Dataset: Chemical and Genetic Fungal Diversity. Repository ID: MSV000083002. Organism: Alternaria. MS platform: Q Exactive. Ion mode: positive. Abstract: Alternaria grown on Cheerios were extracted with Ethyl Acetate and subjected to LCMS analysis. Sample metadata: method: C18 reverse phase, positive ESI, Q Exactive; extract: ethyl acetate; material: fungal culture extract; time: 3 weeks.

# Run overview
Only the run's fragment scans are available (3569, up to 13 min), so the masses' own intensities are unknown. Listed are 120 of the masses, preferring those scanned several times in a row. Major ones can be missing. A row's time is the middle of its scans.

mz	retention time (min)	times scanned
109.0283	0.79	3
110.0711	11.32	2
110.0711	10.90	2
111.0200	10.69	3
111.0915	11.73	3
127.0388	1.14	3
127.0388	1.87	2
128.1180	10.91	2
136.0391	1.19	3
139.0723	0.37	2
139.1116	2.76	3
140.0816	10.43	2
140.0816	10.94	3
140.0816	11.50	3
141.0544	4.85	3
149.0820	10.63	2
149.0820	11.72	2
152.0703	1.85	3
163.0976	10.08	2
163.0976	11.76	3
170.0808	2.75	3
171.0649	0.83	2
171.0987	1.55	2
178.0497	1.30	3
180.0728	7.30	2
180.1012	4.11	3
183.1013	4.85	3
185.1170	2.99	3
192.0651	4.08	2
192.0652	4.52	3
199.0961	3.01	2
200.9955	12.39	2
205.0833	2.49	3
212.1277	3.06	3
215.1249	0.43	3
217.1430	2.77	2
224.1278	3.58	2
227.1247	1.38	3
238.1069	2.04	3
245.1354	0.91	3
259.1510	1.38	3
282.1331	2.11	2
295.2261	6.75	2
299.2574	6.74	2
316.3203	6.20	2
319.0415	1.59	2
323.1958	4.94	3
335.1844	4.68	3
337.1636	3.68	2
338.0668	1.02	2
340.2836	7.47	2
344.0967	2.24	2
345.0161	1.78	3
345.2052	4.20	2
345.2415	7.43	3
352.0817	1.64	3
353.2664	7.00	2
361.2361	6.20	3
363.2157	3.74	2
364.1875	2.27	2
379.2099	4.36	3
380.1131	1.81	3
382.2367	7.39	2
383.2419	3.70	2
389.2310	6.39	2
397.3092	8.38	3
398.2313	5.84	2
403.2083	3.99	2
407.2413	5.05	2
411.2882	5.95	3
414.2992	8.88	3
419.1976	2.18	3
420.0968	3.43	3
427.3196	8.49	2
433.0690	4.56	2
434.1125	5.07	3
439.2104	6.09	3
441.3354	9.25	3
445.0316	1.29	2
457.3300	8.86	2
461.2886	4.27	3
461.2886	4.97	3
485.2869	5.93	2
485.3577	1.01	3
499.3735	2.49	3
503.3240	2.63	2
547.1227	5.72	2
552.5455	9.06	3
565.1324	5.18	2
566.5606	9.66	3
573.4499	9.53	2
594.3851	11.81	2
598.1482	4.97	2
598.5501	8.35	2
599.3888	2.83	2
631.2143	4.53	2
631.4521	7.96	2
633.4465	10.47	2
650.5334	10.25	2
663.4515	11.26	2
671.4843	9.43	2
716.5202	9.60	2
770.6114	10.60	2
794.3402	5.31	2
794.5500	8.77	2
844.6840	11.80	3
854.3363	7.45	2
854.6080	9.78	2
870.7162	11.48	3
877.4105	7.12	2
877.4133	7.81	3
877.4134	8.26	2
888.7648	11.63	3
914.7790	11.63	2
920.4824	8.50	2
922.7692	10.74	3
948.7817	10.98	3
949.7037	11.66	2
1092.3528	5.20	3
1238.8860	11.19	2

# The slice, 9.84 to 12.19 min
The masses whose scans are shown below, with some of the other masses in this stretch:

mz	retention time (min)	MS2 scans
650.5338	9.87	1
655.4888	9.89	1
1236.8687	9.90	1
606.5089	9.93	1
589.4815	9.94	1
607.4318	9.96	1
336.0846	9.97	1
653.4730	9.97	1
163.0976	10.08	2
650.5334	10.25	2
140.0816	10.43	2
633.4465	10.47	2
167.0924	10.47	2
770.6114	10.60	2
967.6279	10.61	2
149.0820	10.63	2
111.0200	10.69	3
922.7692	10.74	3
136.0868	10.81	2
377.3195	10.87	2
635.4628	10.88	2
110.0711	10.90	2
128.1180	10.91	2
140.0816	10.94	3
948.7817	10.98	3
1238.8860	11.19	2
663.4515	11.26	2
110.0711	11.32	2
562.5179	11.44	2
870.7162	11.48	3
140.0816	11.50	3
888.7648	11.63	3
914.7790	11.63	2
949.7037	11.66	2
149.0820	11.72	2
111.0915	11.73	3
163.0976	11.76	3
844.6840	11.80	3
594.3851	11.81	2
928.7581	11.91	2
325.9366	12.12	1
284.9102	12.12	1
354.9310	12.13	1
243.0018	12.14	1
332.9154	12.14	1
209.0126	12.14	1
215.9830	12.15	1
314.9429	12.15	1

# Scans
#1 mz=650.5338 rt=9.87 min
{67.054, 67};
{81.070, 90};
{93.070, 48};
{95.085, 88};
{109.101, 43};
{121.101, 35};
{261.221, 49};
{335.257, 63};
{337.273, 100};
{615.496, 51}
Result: Best ion formula, uncertain: C39H72NO6+.
Assigned peaks:
- 615.496 C39H67O5+ loss of H2O + NH3
- 337.273 C21H37O3+
- 335.257 C21H35O3+
- 261.221 C18H29O+
- 121.101 C9H13+
- 109.101 C8H13+
- 95.085 C7H11+
- 93.070 C7H9+
- 81.070 C6H9+
- 67.054 C5H7+

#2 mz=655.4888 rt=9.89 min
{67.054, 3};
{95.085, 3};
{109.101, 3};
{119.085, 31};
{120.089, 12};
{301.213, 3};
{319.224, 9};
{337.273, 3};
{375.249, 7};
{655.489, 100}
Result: Best ion formula, uncertain: C39H68NaO6+.
Assigned peaks:
- 655.489 precursor
- 375.249 C21H36NaO4+
- 337.273 C21H37O3+
- 319.224 C18H32NaO3+
- 301.213 C18H30NaO2+
- 119.085 C9H11+
- 109.101 C8H13+
- 95.085 C7H11+
- 67.054 C5H7+

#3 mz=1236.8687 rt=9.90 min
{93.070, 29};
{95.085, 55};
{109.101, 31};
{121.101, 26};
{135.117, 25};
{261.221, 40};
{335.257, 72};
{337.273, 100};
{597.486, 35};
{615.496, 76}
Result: Fragments with one fitting formula: 135.117 C10H15+, 121.101 C9H13+, 109.101 C8H13+, 95.085 C7H11+, 93.070 C7H9+.

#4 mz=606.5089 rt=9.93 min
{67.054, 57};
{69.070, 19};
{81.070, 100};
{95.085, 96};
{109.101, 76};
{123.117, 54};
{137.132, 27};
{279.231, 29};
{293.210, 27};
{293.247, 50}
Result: Best ion formula, uncertain: C37H68NO5+. This scan alone may not settle the call. Confidence 0.72.
Assigned peaks:
- 293.247 C19H33O2+
- 293.210 C18H29O3+
- 279.231 C18H31O2+
- 137.132 C10H17+
- 123.117 C9H15+
- 109.101 C8H13+
- 95.085 C7H11+
- 81.070 C6H9+
- 69.070 C5H9+
- 67.054 C5H7+

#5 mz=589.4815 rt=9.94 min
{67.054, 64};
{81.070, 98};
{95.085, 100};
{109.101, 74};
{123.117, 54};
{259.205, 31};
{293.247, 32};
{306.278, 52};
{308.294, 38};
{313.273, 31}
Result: Fragments with one fitting formula: 123.117 C9H15+, 109.101 C8H13+, 95.085 C7H11+, 81.070 C6H9+, 67.054 C5H7+.

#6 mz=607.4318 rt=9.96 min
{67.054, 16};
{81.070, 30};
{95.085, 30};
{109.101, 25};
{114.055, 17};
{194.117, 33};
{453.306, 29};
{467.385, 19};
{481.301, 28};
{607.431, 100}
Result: Best ion formula, uncertain: C37H60NaO5+. Confidence 0.77.
Assigned peaks:
- 607.431 precursor
- 467.385 C30H52NaO2+ loss of C7H8O3
- 109.101 C8H13+
- 95.085 C7H11+
- 81.070 C6H9+
- 67.054 C5H7+

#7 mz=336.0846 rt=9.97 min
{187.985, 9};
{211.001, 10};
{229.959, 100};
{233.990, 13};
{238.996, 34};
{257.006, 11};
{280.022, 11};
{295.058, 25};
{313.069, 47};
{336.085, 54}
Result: Precursor loses C4H8 to 280.022.

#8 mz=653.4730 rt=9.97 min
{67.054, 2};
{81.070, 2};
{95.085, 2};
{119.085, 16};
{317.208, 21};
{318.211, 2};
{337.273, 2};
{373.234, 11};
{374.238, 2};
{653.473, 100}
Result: Best ion formula, uncertain: C39H66NaO6+.
Assigned peaks:
- 653.473 precursor
- 373.234 C21H34NaO4+
- 337.273 C21H37O3+
- 317.208 C18H30NaO3+
- 119.085 C9H11+
- 95.085 C7H11+
- 81.070 C6H9+
- 67.054 C5H7+

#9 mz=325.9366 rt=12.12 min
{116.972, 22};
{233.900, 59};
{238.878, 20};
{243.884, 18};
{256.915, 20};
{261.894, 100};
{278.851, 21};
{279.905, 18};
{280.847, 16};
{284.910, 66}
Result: Likely inorganic or metal-containing ion. Confidence 0.80.

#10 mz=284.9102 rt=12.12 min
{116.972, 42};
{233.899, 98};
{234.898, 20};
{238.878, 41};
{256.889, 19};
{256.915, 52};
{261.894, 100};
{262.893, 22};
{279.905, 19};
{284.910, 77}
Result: Likely inorganic or metal-containing ion. Confidence 0.80.

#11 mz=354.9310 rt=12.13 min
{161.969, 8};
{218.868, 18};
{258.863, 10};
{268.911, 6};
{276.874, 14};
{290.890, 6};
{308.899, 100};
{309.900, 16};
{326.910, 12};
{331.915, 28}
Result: Likely inorganic or metal-containing ion. Confidence 0.80.

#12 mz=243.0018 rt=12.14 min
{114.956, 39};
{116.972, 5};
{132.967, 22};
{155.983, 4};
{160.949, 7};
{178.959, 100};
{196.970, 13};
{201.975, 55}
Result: Likely inorganic or metal-containing ion. Confidence 0.80.

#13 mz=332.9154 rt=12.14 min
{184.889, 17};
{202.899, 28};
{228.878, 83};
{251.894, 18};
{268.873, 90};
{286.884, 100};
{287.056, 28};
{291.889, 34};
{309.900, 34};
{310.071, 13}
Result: Likely inorganic or metal-containing ion. Confidence 0.80.

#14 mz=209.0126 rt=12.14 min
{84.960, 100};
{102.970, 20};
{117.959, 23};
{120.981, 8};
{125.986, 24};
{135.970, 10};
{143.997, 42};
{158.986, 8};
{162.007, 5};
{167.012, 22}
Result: Likely inorganic or metal-containing ion. This scan alone may not settle the call. Confidence 0.78.

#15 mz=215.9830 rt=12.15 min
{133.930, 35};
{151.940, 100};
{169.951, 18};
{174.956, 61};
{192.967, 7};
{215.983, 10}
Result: Likely inorganic or metal-containing ion. Confidence 0.80.

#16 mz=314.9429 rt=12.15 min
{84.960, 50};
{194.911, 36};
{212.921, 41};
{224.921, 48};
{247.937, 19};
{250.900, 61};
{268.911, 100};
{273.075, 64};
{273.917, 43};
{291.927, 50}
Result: Likely inorganic or metal-containing ion. Confidence 0.80.

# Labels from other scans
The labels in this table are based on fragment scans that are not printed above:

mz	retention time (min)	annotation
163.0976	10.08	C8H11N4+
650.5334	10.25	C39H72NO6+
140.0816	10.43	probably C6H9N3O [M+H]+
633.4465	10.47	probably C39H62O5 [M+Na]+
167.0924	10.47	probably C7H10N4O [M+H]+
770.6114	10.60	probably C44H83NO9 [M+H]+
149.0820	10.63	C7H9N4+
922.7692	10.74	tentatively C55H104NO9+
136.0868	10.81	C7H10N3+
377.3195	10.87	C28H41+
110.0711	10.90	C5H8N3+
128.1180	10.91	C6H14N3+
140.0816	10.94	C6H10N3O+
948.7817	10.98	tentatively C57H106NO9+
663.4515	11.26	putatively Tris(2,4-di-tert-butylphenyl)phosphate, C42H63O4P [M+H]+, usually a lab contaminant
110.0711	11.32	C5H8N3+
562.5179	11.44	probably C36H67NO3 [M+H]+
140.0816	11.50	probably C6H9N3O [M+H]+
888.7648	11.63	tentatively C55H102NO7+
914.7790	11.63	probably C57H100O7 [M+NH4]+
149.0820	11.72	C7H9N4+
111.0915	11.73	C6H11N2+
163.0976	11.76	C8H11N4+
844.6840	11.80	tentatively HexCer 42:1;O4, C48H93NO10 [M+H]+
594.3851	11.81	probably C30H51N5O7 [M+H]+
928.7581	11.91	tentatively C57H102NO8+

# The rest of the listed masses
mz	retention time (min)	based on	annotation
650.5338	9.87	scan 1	tentatively C39H72NO6+
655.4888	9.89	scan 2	tentatively C39H68NaO6+
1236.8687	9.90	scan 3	unknown
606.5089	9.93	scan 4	tentatively C37H68NO5+
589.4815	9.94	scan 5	unknown
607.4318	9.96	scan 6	tentatively C37H60NaO5+
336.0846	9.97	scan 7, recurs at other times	unknown (perhaps background, or a peak's tail)
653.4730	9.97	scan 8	tentatively C39H66NaO6+
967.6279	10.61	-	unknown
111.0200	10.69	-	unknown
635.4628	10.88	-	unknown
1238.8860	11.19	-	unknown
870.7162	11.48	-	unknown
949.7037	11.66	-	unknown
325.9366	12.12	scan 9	probably an inorganic or metal-containing ion
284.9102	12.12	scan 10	probably an inorganic or metal-containing ion
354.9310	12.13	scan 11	probably an inorganic or metal-containing ion
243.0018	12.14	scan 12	probably an inorganic or metal-containing ion
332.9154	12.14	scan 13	probably an inorganic or metal-containing ion
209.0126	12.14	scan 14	probably an inorganic or metal-containing ion
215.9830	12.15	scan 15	probably an inorganic or metal-containing ion
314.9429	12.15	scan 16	probably an inorganic or metal-containing ion